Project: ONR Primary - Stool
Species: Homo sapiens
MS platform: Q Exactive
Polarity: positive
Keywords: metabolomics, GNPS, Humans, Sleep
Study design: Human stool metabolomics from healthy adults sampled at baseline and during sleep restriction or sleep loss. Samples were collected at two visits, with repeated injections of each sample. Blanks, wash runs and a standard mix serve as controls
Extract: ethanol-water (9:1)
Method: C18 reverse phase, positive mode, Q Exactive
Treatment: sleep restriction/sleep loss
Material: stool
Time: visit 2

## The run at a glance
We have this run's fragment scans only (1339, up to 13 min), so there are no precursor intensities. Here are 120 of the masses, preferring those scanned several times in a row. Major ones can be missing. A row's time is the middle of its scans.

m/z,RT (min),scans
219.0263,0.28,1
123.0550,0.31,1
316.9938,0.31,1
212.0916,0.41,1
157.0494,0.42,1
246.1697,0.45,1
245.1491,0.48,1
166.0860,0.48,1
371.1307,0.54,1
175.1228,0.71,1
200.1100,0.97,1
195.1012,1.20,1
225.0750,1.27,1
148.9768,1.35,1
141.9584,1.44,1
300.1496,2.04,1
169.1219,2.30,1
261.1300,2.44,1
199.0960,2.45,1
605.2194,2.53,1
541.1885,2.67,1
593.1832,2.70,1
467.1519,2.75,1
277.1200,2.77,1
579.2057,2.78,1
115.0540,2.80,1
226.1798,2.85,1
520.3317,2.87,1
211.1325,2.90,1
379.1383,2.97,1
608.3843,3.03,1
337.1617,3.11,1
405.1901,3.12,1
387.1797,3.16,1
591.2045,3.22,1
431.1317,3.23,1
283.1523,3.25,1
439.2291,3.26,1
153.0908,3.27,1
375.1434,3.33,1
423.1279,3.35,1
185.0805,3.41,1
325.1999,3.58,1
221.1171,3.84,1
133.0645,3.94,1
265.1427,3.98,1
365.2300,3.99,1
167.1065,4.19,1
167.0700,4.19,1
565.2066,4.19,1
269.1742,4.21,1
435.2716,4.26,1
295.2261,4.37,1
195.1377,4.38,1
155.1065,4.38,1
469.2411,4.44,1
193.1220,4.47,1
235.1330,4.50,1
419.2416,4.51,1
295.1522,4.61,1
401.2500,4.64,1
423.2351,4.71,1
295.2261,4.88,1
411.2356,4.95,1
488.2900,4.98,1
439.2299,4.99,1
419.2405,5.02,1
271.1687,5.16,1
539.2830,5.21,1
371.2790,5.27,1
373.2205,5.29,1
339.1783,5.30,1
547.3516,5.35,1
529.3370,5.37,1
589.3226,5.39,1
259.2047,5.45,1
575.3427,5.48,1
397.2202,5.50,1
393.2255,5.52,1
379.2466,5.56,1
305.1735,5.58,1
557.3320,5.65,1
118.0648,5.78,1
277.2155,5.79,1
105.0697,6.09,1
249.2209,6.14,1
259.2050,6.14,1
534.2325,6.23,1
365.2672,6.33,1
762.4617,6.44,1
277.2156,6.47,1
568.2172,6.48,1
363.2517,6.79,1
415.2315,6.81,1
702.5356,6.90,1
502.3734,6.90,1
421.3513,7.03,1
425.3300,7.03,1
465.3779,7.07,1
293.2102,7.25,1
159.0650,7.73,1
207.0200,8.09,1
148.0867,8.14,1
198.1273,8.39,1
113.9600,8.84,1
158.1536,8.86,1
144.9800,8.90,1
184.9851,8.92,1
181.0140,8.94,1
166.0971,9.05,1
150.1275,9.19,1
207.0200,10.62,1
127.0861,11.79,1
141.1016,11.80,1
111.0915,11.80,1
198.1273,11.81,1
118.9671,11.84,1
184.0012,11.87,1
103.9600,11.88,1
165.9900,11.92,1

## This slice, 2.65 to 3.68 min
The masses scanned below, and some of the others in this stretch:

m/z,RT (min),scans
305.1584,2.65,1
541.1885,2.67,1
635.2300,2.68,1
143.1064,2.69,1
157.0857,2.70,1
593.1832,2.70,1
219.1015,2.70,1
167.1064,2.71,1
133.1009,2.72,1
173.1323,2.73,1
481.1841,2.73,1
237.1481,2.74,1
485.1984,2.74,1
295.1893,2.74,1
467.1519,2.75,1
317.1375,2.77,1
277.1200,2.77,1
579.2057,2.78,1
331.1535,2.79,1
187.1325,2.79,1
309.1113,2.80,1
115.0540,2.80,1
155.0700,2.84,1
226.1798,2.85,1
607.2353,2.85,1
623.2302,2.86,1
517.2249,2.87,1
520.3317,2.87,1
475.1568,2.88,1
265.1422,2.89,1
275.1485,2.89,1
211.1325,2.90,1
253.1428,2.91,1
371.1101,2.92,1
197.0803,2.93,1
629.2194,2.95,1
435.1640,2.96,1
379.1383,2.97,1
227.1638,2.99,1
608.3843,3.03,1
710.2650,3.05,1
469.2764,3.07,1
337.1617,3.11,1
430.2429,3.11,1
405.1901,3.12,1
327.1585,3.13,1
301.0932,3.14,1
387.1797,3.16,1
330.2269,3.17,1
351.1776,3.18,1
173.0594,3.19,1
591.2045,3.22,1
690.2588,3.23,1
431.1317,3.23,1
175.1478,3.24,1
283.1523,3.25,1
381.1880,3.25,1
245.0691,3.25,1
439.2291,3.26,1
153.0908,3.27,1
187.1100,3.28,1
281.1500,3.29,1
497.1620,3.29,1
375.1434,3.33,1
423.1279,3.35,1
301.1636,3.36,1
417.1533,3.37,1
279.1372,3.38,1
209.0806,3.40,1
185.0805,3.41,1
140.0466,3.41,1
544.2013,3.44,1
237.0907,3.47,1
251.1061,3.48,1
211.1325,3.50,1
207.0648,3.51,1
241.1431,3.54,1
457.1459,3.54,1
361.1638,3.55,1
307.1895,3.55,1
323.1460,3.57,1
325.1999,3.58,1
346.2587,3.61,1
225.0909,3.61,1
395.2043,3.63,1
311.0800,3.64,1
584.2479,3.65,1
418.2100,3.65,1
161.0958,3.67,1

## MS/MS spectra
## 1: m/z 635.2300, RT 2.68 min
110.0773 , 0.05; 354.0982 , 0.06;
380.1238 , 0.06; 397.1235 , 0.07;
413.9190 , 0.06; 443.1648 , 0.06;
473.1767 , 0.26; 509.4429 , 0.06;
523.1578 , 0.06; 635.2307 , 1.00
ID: Best ion formula, uncertain: C29H40NaO14+.

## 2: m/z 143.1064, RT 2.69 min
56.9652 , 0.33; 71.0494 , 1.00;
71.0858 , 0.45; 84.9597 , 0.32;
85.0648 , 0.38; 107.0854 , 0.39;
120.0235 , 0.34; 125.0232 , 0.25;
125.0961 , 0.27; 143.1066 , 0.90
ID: Ion formula C8H15O2+; adduct and structure open. Confidence 1.00.
Annotated peaks:
- m/z 71.0494 C4H7O+
- m/z 71.0858 C5H11+
- m/z 85.0648 C5H9O+
- m/z 107.0854 C8H11+
- m/z 125.0961 C8H13O+
- m/z 143.1066 C8H15O2+ precursor

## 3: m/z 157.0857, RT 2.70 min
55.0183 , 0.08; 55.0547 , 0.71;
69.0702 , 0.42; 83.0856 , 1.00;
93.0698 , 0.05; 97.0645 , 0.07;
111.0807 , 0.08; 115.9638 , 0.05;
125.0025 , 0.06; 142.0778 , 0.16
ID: Ion formula C8H13O3+; adduct and structure open. Confidence 1.00.
Annotated peaks:
- m/z 55.0183 C3H3O+
- m/z 55.0547 C4H7+
- m/z 69.0702 C5H9+
- m/z 83.0856 C6H11+
- m/z 93.0698 C7H9+
- m/z 97.0645 C6H9O+
- m/z 111.0807 C7H11O+

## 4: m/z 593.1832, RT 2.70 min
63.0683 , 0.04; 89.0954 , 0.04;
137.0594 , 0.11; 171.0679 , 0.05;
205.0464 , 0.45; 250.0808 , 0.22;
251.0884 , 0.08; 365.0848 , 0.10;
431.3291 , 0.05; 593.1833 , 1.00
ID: Ion C26H34NaO14+, likely [M+Na]+ of C26H34O14; structure open. Confidence 0.92.
Annotated peaks:
- m/z 89.0954 C5H13O+
- m/z 137.0594 C8H9O2+
- m/z 205.0464 C9H10NaO4+
- m/z 250.0808 C11H15NaO5+•
- m/z 251.0884 C11H16NaO5+
- m/z 365.0848 C15H18NaO9+
- m/z 593.1833 C26H34NaO14+ precursor
Structure candidates for C26H34O14 [M+Na]+, most likely first:
- COc1cc(C(=O)OCC2OC(Oc3c(OC)cc(CC(O)CO)cc3OC)C(O)C(O)C2O)cc(OC)c1O (in silico) (11%)
- other (89%)

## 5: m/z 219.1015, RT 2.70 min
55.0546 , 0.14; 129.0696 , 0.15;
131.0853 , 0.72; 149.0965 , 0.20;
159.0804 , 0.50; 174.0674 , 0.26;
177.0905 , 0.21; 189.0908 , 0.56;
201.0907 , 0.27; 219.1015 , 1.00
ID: Ion formula C13H15O3+; adduct and structure open. Confidence 1.00.
Annotated peaks:
- m/z 55.0546 C4H7+
- m/z 129.0696 C10H9+
- m/z 131.0853 C10H11+
- m/z 149.0965 C10H13O+
- m/z 159.0804 C11H11O+
- m/z 174.0674 C11H10O2+•
- m/z 177.0905 C11H13O2+
- m/z 189.0908 C12H13O2+
- m/z 201.0907 C13H13O2+
- m/z 219.1015 C13H15O3+ precursor

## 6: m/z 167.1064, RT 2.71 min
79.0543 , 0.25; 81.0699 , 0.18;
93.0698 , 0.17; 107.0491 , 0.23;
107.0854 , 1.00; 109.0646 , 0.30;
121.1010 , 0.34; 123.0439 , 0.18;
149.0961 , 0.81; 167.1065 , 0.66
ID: Ion formula C10H15O2+; adduct and structure open. Confidence 1.00.
Annotated peaks:
- m/z 79.0543 C6H7+
- m/z 81.0699 C6H9+
- m/z 93.0698 C7H9+
- m/z 107.0491 C7H7O+
- m/z 107.0854 C8H11+
- m/z 109.0646 C7H9O+
- m/z 121.1010 C9H13+
- m/z 123.0439 C7H7O2+
- m/z 149.0961 C10H13O+
- m/z 167.1065 C10H15O2+ precursor

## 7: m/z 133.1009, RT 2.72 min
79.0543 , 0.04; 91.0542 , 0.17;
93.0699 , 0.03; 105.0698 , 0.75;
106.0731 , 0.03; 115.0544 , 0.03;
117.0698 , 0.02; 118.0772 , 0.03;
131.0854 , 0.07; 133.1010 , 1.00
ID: Ion formula C10H13+; adduct and structure open. Confidence 1.00.
Annotated peaks:
- m/z 79.0543 C6H7+
- m/z 91.0542 C7H7+
- m/z 105.0698 C8H9+
- m/z 133.1010 C10H13+ precursor

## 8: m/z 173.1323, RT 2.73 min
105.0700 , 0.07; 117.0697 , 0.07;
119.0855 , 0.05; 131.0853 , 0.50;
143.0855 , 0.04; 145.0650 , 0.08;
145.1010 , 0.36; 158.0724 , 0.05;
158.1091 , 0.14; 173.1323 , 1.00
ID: Ion formula C13H17+; adduct and structure open. Confidence 1.00.
Annotated peaks:
- m/z 105.0700 C8H9+
- m/z 117.0697 C9H9+
- m/z 119.0855 C9H11+
- m/z 131.0853 C10H11+
- m/z 143.0855 C11H11+
- m/z 145.1010 C11H13+
- m/z 158.1091 C12H14+•
- m/z 173.1323 C13H17+ precursor

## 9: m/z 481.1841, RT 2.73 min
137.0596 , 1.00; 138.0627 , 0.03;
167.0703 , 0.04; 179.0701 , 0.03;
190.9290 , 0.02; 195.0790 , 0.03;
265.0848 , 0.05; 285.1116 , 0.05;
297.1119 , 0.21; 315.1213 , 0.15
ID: Best ion formula, uncertain: C27H29O8+. Confidence 0.86.
Annotated peaks:
- m/z 137.0596 C8H9O2+
- m/z 167.0703 C9H11O3+
- m/z 265.0848 C17H13O3+
- m/z 285.1116 C17H17O4+
- m/z 297.1119 C18H17O4+
- m/z 315.1213 C18H19O5+

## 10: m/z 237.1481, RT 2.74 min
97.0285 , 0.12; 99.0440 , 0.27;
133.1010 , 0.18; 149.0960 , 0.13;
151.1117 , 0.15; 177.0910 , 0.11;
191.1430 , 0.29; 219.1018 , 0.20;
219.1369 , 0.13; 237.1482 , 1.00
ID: Ion formula C14H21O3+; adduct and structure open. Confidence 0.99.
Annotated peaks:
- m/z 97.0285 C5H5O2+
- m/z 99.0440 C5H7O2+
- m/z 133.1010 C10H13+
- m/z 149.0960 C10H13O+
- m/z 151.1117 C10H15O+
- m/z 177.0910 C11H13O2+
- m/z 191.1430 C13H19O+
- m/z 219.1369 C14H19O2+
- m/z 237.1482 C14H21O3+ precursor

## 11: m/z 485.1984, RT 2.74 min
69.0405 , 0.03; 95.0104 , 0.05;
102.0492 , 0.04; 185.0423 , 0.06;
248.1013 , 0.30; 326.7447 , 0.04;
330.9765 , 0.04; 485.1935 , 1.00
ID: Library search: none. Candidate ion formulas, none certain: C21H34NaO11+ 0.19.

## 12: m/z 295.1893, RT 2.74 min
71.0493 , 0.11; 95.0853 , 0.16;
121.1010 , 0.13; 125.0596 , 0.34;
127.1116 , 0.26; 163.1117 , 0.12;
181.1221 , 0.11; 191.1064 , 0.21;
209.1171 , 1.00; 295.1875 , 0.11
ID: Ion formula C17H27O4+; adduct and structure open. Confidence 1.00.
Annotated peaks:
- m/z 71.0493 C4H7O+
- m/z 95.0853 C7H11+
- m/z 121.1010 C9H13+
- m/z 125.0596 C7H9O2+
- m/z 127.1116 C8H15O+
- m/z 163.1117 C11H15O+
- m/z 181.1221 C11H17O2+
- m/z 191.1064 C12H15O2+
- m/z 209.1171 C12H17O3+
- m/z 295.1875 C17H27O4+ precursor

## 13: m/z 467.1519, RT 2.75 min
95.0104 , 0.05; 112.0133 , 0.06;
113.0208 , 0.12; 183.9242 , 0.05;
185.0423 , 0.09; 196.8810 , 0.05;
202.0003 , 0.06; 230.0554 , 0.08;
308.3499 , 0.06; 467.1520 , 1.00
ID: Best ion formula, uncertain: C20H28NaO11+. Confidence 0.70.
Annotated peaks:
- m/z 95.0104 C3H4NaO2+
- m/z 113.0208 C3H6NaO3+
- m/z 185.0423 C6H10NaO5+
- m/z 230.0554 C11H11NaO4+•
- m/z 467.1520 C20H28NaO11+ precursor

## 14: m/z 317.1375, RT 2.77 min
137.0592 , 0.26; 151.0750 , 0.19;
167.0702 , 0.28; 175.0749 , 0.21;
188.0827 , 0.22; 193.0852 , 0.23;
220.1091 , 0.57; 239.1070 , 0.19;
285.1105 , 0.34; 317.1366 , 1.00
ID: Ion formula C18H21O5+; adduct and structure open. Confidence 1.00.
Annotated peaks:
- m/z 137.0592 C8H9O2+
- m/z 151.0750 C9H11O2+
- m/z 167.0702 C9H11O3+
- m/z 175.0749 C11H11O2+
- m/z 188.0827 C12H12O2+•
- m/z 193.0852 C11H13O3+
- m/z 220.1091 C13H16O3+•
- m/z 239.1070 C16H15O2+
- m/z 317.1366 C18H21O5+ precursor

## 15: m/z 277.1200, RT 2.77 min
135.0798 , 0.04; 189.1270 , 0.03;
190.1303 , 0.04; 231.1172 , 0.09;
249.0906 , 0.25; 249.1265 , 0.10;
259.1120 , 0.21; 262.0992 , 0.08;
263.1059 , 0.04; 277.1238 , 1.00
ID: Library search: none. No confident formula. Precursor loses CO to 249.1265.

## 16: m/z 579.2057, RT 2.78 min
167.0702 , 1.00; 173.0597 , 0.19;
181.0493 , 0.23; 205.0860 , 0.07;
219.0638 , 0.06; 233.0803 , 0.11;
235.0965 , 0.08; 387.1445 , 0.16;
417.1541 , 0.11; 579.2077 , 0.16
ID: Ion formula C28H35O13+; adduct and structure open. Confidence 1.00.
Annotated peaks:
- m/z 167.0702 C9H11O3+
- m/z 173.0597 C11H9O2+
- m/z 181.0493 C9H9O4+
- m/z 205.0860 C12H13O3+
- m/z 233.0803 C13H13O4+
- m/z 235.0965 C13H15O4+
- m/z 387.1445 C21H23O7+
- m/z 417.1541 C22H25O8+
- m/z 579.2077 C28H35O13+ precursor
Structure candidates for C28H36O14 [M+H-H2O]+, most likely first:
- COc1cc(C2OCC3(OC4OC(CO)C(O)C(O)C4O)C(c4cc(OC)c(O)c(OC)c4)OCC23)cc(OC)c1O (15%)
- other (85%)

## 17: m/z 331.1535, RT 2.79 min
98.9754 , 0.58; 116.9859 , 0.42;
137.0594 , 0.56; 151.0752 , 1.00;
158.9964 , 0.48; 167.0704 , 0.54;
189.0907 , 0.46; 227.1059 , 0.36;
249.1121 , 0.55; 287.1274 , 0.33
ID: Ion C19H23O5+, likely [M+H]+ of C19H22O5; structure open. Confidence 0.98.
Annotated peaks:
- m/z 137.0594 C8H9O2+
- m/z 151.0752 C9H11O2+
- m/z 167.0704 C9H11O3+
- m/z 189.0907 C12H13O2+
- m/z 227.1059 C15H15O2+
- m/z 249.1121 C14H17O4+
- m/z 287.1274 C17H19O4+

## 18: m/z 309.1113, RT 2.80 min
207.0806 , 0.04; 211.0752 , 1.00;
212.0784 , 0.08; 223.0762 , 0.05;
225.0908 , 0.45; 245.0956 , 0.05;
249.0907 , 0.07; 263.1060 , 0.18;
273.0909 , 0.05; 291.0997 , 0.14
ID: Ion formula C19H17O4+; adduct and structure open. Confidence 1.00.
Annotated peaks:
- m/z 211.0752 C14H11O2+
- m/z 225.0908 C15H13O2+
- m/z 245.0956 C18H13O+
- m/z 249.0907 C17H13O2+
- m/z 263.1060 C18H15O2+
- m/z 273.0909 C19H13O2+

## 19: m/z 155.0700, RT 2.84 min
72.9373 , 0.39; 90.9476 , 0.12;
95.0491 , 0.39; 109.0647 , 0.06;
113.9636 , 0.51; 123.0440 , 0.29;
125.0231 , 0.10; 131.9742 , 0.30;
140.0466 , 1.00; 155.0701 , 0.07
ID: Ion formula C8H11O3+; adduct and structure open. May be an in-source fragment. Confidence 1.00.
Annotated peaks:
- m/z 95.0491 C6H7O+
- m/z 109.0647 C7H9O+
- m/z 123.0440 C7H7O2+
- m/z 125.0231 C6H5O3+
- m/z 140.0466 C7H8O3+•
- m/z 155.0701 C8H11O3+ precursor

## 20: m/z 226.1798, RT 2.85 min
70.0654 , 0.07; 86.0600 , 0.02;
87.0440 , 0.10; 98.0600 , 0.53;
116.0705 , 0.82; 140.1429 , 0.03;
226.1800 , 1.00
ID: Ion formula C13H24NO2+; adduct and structure open. Confidence 0.99.
Annotated peaks:
- m/z 70.0654 C4H8N+
- m/z 87.0440 C4H7O2+
- m/z 98.0600 C5H8NO+
- m/z 116.0705 C5H10NO2+
- m/z 226.1800 C13H24NO2+ precursor
Structure candidates for C13H23NO2 [M+H]+, most likely first:
- CC(C)(C)C1=CCN(CCCC(=O)O)CC1 (in silico) (13%)
- other (87%)

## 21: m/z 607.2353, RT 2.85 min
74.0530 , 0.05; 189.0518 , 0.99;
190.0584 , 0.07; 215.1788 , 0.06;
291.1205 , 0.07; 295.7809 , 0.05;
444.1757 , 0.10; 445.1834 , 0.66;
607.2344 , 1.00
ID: Ion C28H40NaO13+, likely [M+Na]+ of C28H40O13; structure open. Confidence 0.96. Class: Lignan glycosides.
Annotated peaks:
- m/z 189.0518 C9H10NaO3+
- m/z 215.1788 C16H23+
- m/z 291.1205 C14H20NaO5+
- m/z 444.1757 C22H29NaO8+•
- m/z 445.1834 C22H30NaO8+
- m/z 607.2344 C28H40NaO13+ precursor
Structure candidates for C28H40O13 [M+Na]+, most likely first:
- COc1cc(CC(CO)C(CO)Cc2cc(OC)c(OC3OC(CO)C(O)C(O)C3O)c(OC)c2)cc(OC)c1O (45%)
- COCC(Cc1cc(OC)c(O)c(OC)c1)C(COC1OC(CO)C(O)C(O)C1O)Cc1cc(O)c(O)c(OC)c1 (4%)
- COc1cc(CC(CO)C(COC2OC(CO)C(O)C(O)C2O)Cc2cc(OC)c(O)c(OC)c2)cc(OC)c1O (3%)
- other (48%)

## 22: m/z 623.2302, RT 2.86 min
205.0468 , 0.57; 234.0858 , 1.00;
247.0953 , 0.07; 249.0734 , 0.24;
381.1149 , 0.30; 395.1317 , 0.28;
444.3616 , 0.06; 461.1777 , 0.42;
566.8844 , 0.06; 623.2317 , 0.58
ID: Ion C28H40NaO14+, likely [M+Na]+ of C28H40O14; structure open. Confidence 0.96.
Annotated peaks:
- m/z 205.0468 C9H10NaO4+
- m/z 234.0858 C11H15NaO4+•
- m/z 247.0953 C14H15O4+
- m/z 249.0734 C11H14NaO5+
- m/z 381.1149 C16H22NaO9+
- m/z 395.1317 C17H24NaO9+
- m/z 461.1777 C22H30NaO9+
- m/z 623.2317 C28H40NaO14+ precursor
Structure candidates for C28H40O14 [M+Na]+, most likely first:
- COc1cc(CCCO)cc(OC)c1OC(CO)C(O)c1cc(OC)c(OC2OC(CO)C(O)C(O)C2O)c(OC)c1 (in silico) (16%)
- other (84%)

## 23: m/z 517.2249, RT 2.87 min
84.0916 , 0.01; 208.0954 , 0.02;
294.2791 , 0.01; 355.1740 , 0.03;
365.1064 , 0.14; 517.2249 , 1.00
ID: Ion formula C22H38NaO12+; adduct and structure open. Confidence 0.93.
Annotated peaks:
- m/z 355.1740 C18H27O7+
- m/z 517.2249 C22H38NaO12+ precursor

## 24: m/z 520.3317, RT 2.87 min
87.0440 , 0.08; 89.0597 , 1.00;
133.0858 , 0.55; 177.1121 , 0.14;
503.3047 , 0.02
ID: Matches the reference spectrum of undecaethylene glycol. Formula C22H46O12, ion [M+NH4]+, structure C(COCCOCCOCCOCCO)OCCOCCOCCOCCOCCOCCO. No standard was run, so an isomer is possible.
Annotated peaks:
- m/z 87.0440 C4H7O2+
- m/z 89.0597 C4H9O2+ from *CCOCCO
- m/z 133.0858 C6H13O3+ from *CCOCCOCCO
- m/z 177.1121 C8H17O4+ from *CCOCCOCCOCCO
- m/z 503.3047 C22H47O12+

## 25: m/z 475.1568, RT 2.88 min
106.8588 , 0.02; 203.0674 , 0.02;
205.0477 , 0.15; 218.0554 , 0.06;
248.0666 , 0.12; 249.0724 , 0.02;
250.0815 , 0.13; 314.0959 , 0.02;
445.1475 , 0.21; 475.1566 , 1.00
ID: Ion C22H28NaO10+, likely [M+Na]+ of C22H28O10; structure open. Confidence 0.98.
Annotated peaks:
- m/z 203.0674 C10H12NaO3+
- m/z 205.0477 C9H10NaO4+
- m/z 218.0554 C10H11NaO4+•
- m/z 250.0815 C11H15NaO5+•
- m/z 445.1475 C21H26NaO9+
- m/z 475.1566 C22H28NaO10+ precursor
Structure candidates for C22H28O10 [M+Na]+, most likely first:
- COc1cc(C(O)C(CO)Oc2c(OC)cc(C(=O)CCO)cc2OC)cc(OC)c1O (in silico) (11%)
- COc1cc(C(O)C(CO)Oc2c(OC)cc(C3OC3CO)cc2OC)cc(OC)c1O (in silico) (3%)
- other (86%)

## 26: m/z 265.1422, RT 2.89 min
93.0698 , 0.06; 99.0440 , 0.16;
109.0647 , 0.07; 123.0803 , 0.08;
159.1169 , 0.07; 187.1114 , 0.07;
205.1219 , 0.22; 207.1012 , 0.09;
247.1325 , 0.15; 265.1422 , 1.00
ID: Ion formula C15H21O4+; adduct and structure open. Confidence 1.00.
Annotated peaks:
- m/z 93.0698 C7H9+
- m/z 99.0440 C5H7O2+
- m/z 109.0647 C7H9O+
- m/z 123.0803 C8H11O+
- m/z 159.1169 C12H15+
- m/z 187.1114 C13H15O+
- m/z 205.1219 C13H17O2+
- m/z 207.1012 C12H15O3+
- m/z 247.1325 C15H19O3+
- m/z 265.1422 C15H21O4+ precursor

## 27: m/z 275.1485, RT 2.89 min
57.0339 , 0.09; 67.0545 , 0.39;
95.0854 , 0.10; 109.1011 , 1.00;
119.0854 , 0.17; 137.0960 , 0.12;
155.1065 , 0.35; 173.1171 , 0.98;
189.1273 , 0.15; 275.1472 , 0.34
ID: Best ion formula, uncertain: C13H23O6+. Confidence 0.88.
Annotated peaks:
- m/z 57.0339 C3H5O+
- m/z 67.0545 C5H7+
- m/z 95.0854 C7H11+
- m/z 109.1011 C8H13+
- m/z 119.0854 C9H11+
- m/z 137.0960 C9H13O+
- m/z 155.1065 C9H15O2+
- m/z 173.1171 C9H17O3+
- m/z 275.1472 C13H23O6+ precursor

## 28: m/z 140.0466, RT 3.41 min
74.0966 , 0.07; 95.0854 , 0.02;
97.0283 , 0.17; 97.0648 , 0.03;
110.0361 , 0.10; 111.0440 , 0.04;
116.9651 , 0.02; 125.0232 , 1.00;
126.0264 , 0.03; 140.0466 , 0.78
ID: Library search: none. Candidate ion formulas, none certain: C3H11NO3P+ 0.34. By mass alone: 125.0232 C6H5O3+, 97.0283 C5H5O2+.

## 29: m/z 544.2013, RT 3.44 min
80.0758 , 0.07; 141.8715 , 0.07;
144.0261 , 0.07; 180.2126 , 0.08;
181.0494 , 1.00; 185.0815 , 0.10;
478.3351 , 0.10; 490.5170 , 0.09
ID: Ion C24H34NO13+, likely [M+NH4]+ of C24H30O13; structure open. Confidence 0.85.
Annotated peaks:
- m/z 181.0494 C9H9O4+
- m/z 185.0815 C9H13O4+
Structure candidates for C24H30O13 [M+NH4]+, most likely first:
- COc1cc(C(=O)OCC2OC(Oc3cc(OC)c(OC)c(OC)c3)C(O)C(O)C2O)cc(OC)c1O (34%)
- other (66%)

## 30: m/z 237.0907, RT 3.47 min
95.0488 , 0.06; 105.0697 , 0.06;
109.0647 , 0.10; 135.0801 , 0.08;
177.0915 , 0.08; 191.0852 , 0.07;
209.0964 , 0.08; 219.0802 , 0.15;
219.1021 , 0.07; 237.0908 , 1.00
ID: Ion formula C16H13O2+; adduct and structure open.

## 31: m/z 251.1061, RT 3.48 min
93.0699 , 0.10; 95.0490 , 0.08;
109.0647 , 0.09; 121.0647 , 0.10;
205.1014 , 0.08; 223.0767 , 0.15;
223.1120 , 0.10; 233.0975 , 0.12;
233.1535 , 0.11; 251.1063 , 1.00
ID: Ion formula C17H15O2+; adduct and structure open.

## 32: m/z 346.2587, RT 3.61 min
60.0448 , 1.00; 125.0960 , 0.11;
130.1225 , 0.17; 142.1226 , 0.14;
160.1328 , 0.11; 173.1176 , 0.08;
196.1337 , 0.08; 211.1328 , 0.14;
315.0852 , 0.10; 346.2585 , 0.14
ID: Ion C18H36NO5+, likely [M+H]+ of C18H35NO5; structure open. This scan alone may not settle the call. Confidence 0.70.
Annotated peaks:
- m/z 60.0448 C2H6NO+
- m/z 125.0960 C8H13O+
- m/z 130.1225 C7H16NO+
- m/z 142.1226 C8H16NO+
- m/z 160.1328 C8H18NO2+
- m/z 173.1176 C9H17O3+
- m/z 346.2585 C18H36NO5+ precursor

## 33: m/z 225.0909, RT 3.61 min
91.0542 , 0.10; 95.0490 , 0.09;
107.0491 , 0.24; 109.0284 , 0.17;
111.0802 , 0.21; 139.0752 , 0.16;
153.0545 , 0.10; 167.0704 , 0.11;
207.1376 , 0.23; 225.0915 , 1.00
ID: Ion C15H13O2+, likely [M+H]+ of C15H12O2; structure open.

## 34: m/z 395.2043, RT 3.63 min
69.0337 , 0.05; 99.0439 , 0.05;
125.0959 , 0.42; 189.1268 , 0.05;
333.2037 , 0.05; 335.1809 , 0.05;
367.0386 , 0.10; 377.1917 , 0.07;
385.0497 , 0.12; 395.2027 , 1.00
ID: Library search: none. Candidate ion formulas, none certain: C21H31O7+ 0.49. By mass alone: 125.0959 C8H13O+, 99.0439 C5H7O2+, 69.0337 C4H5O+.

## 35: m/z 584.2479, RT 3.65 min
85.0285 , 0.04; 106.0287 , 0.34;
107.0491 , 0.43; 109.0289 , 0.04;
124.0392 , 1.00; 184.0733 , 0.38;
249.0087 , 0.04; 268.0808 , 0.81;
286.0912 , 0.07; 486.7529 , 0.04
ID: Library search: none. Candidate ion formulas, none certain: C31H38NO10+ 0.76. Under C31H38NO10+: fragments: 286.0912 C12H16NO7+, 268.0808 C12H14NO6+, 124.0392 C6H6NO2+, 109.0289 C6H5O2+, 107.0491 C7H7O+, 106.0287 C6H4NO+, 85.0285 C4H5O2+.

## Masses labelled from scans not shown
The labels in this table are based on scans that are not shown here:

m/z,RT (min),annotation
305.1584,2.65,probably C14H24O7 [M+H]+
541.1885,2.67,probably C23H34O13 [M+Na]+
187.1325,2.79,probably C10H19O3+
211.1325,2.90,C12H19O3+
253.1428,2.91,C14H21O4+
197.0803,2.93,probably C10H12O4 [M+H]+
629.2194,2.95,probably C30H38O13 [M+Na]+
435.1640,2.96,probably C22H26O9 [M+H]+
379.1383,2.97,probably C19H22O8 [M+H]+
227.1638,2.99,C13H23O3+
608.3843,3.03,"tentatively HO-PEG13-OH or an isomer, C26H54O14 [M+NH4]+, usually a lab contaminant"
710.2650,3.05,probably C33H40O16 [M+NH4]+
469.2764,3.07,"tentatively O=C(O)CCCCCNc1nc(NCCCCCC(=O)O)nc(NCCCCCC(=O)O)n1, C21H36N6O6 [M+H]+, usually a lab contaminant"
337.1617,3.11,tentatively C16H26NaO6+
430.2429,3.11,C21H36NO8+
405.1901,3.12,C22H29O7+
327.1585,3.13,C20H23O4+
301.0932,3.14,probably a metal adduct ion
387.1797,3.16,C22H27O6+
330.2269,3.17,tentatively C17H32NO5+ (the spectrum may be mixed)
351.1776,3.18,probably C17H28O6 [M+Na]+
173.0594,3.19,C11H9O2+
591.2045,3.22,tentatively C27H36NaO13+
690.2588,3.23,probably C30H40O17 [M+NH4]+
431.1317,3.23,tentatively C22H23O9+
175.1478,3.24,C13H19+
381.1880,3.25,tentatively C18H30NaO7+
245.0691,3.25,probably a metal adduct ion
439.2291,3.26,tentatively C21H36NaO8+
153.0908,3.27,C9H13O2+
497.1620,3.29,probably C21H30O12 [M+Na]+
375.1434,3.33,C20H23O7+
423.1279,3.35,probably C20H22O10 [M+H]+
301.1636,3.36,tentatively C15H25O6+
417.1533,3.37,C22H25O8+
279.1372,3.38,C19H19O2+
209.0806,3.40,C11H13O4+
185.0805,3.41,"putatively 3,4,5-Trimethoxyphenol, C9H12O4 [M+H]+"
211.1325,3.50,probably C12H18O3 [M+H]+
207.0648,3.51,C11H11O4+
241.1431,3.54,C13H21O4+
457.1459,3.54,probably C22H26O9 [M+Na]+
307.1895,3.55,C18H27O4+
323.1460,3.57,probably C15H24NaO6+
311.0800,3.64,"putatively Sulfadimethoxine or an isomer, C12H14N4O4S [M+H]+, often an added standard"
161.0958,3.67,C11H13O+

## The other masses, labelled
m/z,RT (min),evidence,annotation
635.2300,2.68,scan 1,tentatively C29H40NaO14+
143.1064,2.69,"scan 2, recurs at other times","C8H15O2+ (perhaps background, or a peak's tail)"
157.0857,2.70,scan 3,C8H13O3+
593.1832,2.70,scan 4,probably C26H34O14 [M+Na]+
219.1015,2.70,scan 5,C13H15O3+
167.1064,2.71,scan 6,C10H15O2+
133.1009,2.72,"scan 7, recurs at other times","C10H13+ (perhaps background, or a peak's tail)"
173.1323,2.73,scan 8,C13H17+
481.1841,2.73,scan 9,tentatively C27H29O8+
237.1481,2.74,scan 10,C14H21O3+
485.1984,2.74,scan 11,unknown
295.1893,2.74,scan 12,C17H27O4+
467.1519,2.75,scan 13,tentatively C20H28NaO11+
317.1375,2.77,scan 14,C18H21O5+
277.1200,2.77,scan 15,unknown
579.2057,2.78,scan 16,C28H35O13+
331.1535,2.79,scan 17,probably C19H22O5 [M+H]+
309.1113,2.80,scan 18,C19H17O4+
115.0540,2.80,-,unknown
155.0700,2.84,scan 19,C8H11O3+
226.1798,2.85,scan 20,C13H24NO2+
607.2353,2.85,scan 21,probably C28H40O13 [M+Na]+
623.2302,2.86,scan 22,probably C28H40O14 [M+Na]+
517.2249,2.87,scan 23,C22H38NaO12+
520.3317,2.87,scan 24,"putatively undecaethylene glycol, C22H46O12 [M+NH4]+, usually a lab contaminant"
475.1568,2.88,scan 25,probably C22H28O10 [M+Na]+
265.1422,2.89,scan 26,C15H21O4+
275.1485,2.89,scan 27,tentatively C13H23O6+
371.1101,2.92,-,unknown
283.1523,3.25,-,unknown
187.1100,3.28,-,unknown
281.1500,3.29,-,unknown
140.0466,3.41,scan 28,unknown
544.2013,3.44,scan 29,probably C24H30O13 [M+NH4]+
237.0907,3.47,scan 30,probably C16H13O2+
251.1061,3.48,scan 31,probably C17H15O2+
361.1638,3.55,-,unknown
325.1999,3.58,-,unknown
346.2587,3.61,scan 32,probably C18H35NO5 [M+H]+
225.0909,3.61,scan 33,probably C15H12O2 [M+H]+
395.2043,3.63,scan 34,unknown
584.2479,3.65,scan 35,unknown
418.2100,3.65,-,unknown